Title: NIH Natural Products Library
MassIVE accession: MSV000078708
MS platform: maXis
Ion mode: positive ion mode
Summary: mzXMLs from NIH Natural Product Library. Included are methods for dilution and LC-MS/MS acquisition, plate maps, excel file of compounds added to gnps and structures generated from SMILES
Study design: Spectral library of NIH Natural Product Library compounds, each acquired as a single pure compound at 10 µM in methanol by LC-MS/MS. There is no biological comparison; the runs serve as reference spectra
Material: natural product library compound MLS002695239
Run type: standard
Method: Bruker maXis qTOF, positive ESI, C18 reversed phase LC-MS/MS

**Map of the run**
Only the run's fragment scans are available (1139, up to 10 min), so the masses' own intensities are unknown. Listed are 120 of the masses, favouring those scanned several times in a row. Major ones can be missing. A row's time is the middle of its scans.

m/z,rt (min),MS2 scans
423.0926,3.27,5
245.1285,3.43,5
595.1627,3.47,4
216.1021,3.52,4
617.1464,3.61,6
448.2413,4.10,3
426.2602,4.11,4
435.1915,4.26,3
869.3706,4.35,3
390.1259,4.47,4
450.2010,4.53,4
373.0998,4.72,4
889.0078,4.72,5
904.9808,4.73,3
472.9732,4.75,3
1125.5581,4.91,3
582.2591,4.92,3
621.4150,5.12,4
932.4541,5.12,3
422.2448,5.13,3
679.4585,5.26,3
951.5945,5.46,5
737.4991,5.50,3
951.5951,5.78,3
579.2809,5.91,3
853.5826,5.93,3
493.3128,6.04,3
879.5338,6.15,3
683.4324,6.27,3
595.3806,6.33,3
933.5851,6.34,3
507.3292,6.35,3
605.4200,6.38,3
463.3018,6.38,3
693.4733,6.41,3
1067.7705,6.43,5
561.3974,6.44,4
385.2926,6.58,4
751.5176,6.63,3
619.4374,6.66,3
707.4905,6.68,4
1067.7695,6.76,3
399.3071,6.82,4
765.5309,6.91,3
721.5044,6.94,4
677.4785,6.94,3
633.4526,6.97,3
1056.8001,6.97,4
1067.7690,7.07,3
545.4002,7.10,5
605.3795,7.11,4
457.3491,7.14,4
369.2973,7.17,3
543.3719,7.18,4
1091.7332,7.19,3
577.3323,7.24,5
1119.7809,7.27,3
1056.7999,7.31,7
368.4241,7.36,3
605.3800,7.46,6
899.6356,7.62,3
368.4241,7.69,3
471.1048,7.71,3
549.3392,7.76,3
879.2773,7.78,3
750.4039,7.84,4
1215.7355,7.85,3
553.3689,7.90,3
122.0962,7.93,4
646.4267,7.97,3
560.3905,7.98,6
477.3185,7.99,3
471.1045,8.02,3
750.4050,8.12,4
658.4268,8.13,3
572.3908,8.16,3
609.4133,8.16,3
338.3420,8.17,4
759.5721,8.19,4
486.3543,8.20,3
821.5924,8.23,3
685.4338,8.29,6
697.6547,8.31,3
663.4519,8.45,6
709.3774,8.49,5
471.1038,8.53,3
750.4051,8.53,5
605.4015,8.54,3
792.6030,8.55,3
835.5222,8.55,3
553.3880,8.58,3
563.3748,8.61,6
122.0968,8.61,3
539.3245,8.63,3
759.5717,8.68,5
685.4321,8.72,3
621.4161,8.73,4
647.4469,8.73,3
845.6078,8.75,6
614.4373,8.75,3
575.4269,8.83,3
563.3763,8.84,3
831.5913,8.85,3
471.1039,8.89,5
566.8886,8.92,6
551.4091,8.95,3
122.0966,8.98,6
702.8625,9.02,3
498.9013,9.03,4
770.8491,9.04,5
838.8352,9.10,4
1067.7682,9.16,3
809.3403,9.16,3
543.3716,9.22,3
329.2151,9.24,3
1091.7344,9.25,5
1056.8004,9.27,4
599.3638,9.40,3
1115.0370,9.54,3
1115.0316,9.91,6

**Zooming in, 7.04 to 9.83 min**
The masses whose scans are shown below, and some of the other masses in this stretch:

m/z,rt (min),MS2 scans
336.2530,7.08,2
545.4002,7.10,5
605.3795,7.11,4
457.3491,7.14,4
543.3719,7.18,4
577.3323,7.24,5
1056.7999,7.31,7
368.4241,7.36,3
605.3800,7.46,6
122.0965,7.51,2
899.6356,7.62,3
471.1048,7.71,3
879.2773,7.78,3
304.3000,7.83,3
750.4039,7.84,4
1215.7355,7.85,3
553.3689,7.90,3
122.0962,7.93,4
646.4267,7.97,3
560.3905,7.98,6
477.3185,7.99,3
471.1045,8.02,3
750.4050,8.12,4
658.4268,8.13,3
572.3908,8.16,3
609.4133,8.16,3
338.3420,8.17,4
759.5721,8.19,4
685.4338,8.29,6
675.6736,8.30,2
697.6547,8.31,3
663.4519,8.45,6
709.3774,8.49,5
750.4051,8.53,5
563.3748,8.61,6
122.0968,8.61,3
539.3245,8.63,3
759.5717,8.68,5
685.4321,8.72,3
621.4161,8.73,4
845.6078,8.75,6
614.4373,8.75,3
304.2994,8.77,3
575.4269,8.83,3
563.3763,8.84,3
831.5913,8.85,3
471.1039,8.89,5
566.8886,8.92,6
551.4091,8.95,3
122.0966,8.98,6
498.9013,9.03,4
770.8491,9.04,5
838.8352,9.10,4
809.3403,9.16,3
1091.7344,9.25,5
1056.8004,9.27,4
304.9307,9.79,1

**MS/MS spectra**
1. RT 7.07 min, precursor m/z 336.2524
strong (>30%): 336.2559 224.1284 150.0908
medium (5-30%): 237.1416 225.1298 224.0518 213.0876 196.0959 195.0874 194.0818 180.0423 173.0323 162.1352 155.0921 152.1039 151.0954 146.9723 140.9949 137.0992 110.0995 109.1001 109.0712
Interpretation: Best ion formula, uncertain: C20H34NO3+.
Peaks:
- 109.1001 C8H13+
- 150.0908 C9H12NO+ (loss of C11H22O2)
- 194.0818 C10H12NO3+ (loss of C10H22)
- 196.0959 C10H14NO3+ (loss of C10H20)
- 224.1284 C12H18NO3+ (loss of C8H16)
- 336.2559 precursor

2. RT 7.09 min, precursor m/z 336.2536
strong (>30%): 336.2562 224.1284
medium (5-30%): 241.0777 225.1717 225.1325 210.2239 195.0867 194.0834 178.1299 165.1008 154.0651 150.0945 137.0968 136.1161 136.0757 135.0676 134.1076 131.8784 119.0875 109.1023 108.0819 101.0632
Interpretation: Ion formula C20H34NO3+; adduct and structure open.
Peaks:
- 108.0819 C7H10N+
- 109.1023 C8H13+
- 119.0875 C9H11+
- 136.0757 C8H10NO+
- 137.0968 C9H13O+ (loss of C11H21NO2)
- 154.0651 C11H8N+
- 194.0834 C10H12NO3+ (loss of C10H22)
- 210.2239 C14H28N+ (loss of C6H6O3)
- 224.1284 C12H18NO3+ (loss of C8H16)
- 336.2562 precursor

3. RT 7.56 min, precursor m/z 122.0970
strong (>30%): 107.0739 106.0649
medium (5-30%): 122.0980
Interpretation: Ion C8H12N+, likely [M+H]+ of C8H11N; structure open.
Peaks:
- 106.0649 C7H8N+ (loss of CH4)
- 122.0980 precursor
Possible structures for C8H11N [M+H]+ (probability):
- N,N-Dimethylaniline, CN(C)c1ccccc1: 0.09
- 3,5-Xylidine, Cc1cc(C)cc(N)c1: 0.06
- 2,4,6-Trimethylpyridine, Cc1cc(C)nc(C)c1: 0.06
- 2,4-Dimethylaniline, Cc1ccc(N)c(C)c1: 0.06
- other: 0.73

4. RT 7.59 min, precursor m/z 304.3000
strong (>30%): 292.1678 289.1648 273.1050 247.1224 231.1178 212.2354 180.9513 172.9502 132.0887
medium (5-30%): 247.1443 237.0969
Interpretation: [M]+ of C21H38N; a weak lead is Benzododecinium, CCCCCCCCCCCC[N+](C)(C)Cc1ccccc1 or something close to it. Much of the strong signal is not assigned to this ion.

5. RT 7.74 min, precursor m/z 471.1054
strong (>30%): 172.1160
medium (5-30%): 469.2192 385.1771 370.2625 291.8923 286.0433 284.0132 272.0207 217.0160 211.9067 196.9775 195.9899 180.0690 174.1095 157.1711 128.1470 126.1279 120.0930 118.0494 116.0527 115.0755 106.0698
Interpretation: Ranked ion formulas (unconfirmed): C19H23N2O10S+, score 0.15.

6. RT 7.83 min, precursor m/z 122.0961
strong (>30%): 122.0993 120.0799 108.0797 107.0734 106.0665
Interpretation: [M+H]+ of C8H11N; best candidate, uncertain: N,N-Dimethylaniline, CN(C)c1ccccc1.
Peaks:
- 106.0665 C7H8N+ (loss of CH4)
- 108.0797 C7H10N+ (loss of CH2)
Possible structures for C8H11N [M+H]+ (probability):
- N,N-Dimethylaniline, CN(C)c1ccccc1: 0.59
- 2,4,6-Trimethylpyridine, Cc1cc(C)nc(C)c1: 0.05
- other: 0.36

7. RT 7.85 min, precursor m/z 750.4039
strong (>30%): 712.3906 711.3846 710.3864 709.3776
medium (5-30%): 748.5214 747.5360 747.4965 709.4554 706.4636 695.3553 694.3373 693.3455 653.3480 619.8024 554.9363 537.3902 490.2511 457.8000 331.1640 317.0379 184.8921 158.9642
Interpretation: Ranked ion formulas (unconfirmed): C39H60NO13+, score 0.09.

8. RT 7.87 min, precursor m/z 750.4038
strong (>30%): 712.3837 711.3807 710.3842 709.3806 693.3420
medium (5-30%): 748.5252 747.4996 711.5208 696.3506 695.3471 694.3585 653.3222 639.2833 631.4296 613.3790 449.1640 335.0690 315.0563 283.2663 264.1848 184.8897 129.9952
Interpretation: Ranked ion formulas (unconfirmed): C39H60NO13+, score 0.11.

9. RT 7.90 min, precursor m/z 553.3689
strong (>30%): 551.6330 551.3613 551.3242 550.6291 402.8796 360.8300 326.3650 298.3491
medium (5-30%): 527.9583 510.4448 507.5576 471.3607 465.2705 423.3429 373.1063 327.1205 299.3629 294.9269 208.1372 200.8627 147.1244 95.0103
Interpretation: No annotation.

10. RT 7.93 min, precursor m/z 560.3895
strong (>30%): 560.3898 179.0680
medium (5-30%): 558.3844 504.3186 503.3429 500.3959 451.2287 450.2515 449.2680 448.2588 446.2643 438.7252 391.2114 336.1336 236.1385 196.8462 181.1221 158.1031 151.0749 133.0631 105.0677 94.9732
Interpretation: Best ion formula, uncertain: C31H55NNaO6+. A better scan would help confirm this.

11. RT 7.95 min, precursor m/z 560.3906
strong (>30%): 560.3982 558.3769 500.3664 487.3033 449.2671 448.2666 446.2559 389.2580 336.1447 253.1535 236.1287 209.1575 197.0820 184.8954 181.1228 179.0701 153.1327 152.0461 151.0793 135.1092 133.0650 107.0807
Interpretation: Best ion formula, uncertain: C31H55NNaO6+. A better scan would help confirm this.

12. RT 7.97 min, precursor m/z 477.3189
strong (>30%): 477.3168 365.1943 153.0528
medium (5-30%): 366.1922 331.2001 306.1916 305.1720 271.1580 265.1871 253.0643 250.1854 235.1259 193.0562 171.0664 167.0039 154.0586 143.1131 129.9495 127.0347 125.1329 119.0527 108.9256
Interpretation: Best ion formula, uncertain: C26H46NaO6+. A better scan would help confirm this.

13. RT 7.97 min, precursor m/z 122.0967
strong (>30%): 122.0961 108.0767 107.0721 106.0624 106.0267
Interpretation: Ion formula C8H12N+; adduct and structure open. A better scan would help confirm this. Much of the strong signal is not assigned to this ion.

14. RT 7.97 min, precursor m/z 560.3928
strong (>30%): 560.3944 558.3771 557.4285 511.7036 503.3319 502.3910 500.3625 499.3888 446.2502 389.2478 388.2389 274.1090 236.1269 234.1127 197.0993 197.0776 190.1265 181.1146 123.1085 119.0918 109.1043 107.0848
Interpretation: Best ion formula, uncertain: C31H55NNaO6+. A better scan would help confirm this.

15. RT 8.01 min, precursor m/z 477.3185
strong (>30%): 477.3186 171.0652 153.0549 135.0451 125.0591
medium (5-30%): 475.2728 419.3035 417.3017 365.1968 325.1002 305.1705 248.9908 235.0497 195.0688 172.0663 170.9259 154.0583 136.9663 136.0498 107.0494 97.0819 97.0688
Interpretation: Ion C26H46NaO6+, likely [M+Na]+ of C26H46O6; structure open.
Peaks:
- 107.0494 C7H7O+
- 135.0451 C8H7O2+
- 153.0549 C8H9O3+
- 305.1705 C16H26NaO4+ (loss of C10H20O2)
- 365.1968 C18H30NaO6+ (loss of C8H16)
- 477.3186 precursor
Possible structures for C26H46O6 [M+Na]+ (probability):
- CCCCC(CC)COC(=O)C1CCC(OC(C)=O)CC1C(=O)OCC(CC)CCCC (in silico): 0.06
- CCCCC(CC)COC(=O)C1CC(OC(C)=O)CC(C(=O)OCC(CC)CCCC)C1 (in silico): 0.04
- other: 0.90

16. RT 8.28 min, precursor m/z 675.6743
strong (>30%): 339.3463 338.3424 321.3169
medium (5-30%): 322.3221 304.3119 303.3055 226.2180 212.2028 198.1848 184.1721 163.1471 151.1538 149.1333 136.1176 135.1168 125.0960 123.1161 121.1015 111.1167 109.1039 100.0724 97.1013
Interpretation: Ion formula C44H87N2O2+; adduct and structure open.
Peaks:
- 97.1013 C7H13+
- 111.1167 C8H15+
- 121.1015 C9H13+
- 123.1161 C9H15+
- 125.0960 C8H13O+
- 135.1168 C10H15+
- 149.1333 C11H17+
- 163.1471 C12H19+
- 184.1721 C11H22NO+
- 198.1848 C12H24NO+
- 212.2028 C13H26NO+
- 226.2180 C14H28NO+
- 303.3055 C22H39+
- 321.3169 C22H41O+
- 338.3424 C22H44NO+

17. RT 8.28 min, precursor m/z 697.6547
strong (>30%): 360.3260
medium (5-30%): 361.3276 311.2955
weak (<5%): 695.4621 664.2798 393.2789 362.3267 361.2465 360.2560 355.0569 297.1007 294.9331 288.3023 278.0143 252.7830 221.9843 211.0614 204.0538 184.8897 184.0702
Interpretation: Ion formula C44H86N2NaO2+; adduct and structure open. This ion alone may not settle the call.
Peaks:
- 311.2955 C20H39O2+

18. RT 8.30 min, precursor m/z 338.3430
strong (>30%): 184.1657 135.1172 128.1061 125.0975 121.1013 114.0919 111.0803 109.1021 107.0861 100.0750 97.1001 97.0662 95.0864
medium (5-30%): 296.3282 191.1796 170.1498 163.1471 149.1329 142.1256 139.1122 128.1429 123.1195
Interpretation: Tentative: FA 22:1 amide (C22H43NO, [M+H]+). The chain is known only by its carbons and double bonds.
Peaks:
- 95.0864 C7H11+
- 97.1001 C7H13+
- 100.0750 C5H10NO+
- 107.0861 C8H11+
- 109.1021 C8H13+
- 114.0919 C6H12NO+
- 121.1013 C9H13+
- 125.0975 C8H13O+
- 128.1061 C7H14NO+
- 135.1172 C10H15+
- 139.1122 C9H15O+ (loss of C13H29N)
- 149.1329 C11H17+
- 163.1471 C12H19+

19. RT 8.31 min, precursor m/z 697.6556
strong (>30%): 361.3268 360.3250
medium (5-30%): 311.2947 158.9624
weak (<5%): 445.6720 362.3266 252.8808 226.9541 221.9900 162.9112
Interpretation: Ion formula C44H86N2NaO2+; adduct and structure open. This ion alone may not settle the call.
Peaks:
- 311.2947 C20H39O2+

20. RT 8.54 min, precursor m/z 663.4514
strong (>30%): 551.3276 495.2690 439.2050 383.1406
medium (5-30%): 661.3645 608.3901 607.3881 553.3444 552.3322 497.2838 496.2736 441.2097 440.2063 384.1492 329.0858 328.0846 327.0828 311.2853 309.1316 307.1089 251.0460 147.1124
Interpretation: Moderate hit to Tris(2,4-di-tert-butylphenyl)phosphate, CC(C)(C)c1ccc(OP(=O)(Oc2ccc(C(C)(C)C)cc2C(C)(C)C)Oc2ccc(C(C)(C)C)cc2C(C)(C)C)c(C(C)(C)C)c1; C42H63O4P as [M+H]+. The formula is firmer than the structure.
Peaks:
- 383.1406 C22H24O4P+
- 439.2050 C26H32O4P+
- 495.2690 C30H40O4P+ (loss of C12H24)
- 551.3276 C34H48O4P+ (loss of C8H16)
- 607.3881 C38H56O4P+ (loss of C4H8)

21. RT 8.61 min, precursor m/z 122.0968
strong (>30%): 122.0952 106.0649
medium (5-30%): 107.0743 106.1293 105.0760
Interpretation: Ion C8H12N+, likely [M+H]+ of C8H11N; structure open.
Peaks:
- 106.0649 C7H8N+ (loss of CH4)
- 122.0952 precursor
Possible structures for C8H11N [M+H]+ (probability):
- N,N-Dimethylaniline, CN(C)c1ccccc1: 0.21
- other: 0.79

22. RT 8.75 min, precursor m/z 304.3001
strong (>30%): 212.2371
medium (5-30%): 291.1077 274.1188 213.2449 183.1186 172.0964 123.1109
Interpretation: Ion formula C21H38N+; adduct and structure open. Likely class: Benzene and substituted derivatives.
Peaks:
- 212.2371 C14H30N+ (loss of C7H8)

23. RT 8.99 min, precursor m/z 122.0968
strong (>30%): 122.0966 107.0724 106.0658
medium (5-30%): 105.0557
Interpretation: Ion C8H12N+, likely [M+H]+ of C8H11N; structure open.
Peaks:
- 106.0658 C7H8N+ (loss of CH4)
- 122.0966 precursor
Possible structures for C8H11N [M+H]+ (probability):
- N,N-Dimethylaniline, CN(C)c1ccccc1: 0.36
- 2,4,6-Trimethylpyridine, Cc1cc(C)nc(C)c1: 0.11
- other: 0.53

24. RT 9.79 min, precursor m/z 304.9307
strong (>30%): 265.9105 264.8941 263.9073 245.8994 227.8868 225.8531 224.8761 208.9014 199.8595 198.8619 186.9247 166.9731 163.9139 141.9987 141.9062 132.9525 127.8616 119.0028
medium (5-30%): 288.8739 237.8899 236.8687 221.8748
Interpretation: Losses from the precursor: C5H8 to 236.8687, C2H8NO4P to 163.9139.

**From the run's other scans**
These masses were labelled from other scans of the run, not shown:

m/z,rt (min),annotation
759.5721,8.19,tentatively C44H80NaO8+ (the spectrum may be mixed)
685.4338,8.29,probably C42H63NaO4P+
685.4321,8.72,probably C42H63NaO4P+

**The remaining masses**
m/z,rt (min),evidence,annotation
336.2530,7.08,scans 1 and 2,tentatively C20H34NO3+
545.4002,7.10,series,"probably an ethoxylated polymer, one of a series with steps of C2H4O"
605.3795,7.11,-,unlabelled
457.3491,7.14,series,"probably an ethoxylated polymer, one of a series with steps of C2H4O"
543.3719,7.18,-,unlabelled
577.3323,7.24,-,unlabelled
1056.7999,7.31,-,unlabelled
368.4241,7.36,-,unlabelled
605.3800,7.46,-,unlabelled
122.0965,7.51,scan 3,probably C8H11N [M+H]+
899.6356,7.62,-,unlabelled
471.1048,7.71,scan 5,unlabelled
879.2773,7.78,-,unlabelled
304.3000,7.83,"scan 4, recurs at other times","tentatively Benzododecinium or an isomer, C21H38N [M]+ (the spectrum may be mixed), usually a lab contaminant (perhaps background, or a peak's tail)"
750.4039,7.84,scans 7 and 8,unlabelled
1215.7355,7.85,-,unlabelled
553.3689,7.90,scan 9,unlabelled
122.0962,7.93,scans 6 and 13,"tentatively N,N-Dimethylaniline, C8H11N [M+H]+, usually a lab contaminant"
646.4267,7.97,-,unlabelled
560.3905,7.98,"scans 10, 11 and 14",tentatively C31H55NNaO6+
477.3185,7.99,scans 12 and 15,probably C26H46O6 [M+Na]+
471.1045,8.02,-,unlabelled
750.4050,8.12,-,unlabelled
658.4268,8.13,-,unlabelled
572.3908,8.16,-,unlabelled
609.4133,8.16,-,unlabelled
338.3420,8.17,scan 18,"tentatively FA 22:1 amide or an isomer, C22H43NO [M+H]+, usually a lab contaminant"
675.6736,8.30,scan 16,C44H87N2O2+
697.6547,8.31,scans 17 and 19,probably C44H86N2NaO2+
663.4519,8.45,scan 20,"tentatively Tris(2,4-di-tert-butylphenyl)phosphate or an isomer, C42H63O4P [M+H]+, usually a lab contaminant"
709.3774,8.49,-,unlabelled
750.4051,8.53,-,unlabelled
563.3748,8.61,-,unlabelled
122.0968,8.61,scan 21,probably C8H11N [M+H]+
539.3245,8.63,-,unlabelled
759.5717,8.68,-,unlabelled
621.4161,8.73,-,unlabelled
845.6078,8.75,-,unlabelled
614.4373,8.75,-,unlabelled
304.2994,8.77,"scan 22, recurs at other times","C21H38N+ (perhaps background, or a peak's tail)"
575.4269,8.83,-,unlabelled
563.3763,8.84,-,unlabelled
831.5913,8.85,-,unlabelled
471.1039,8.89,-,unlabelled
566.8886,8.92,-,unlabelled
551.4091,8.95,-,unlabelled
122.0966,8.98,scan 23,probably C8H11N [M+H]+
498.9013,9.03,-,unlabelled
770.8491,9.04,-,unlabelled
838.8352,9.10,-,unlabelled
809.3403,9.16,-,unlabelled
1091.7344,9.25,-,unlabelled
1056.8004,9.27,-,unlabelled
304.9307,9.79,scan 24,unlabelled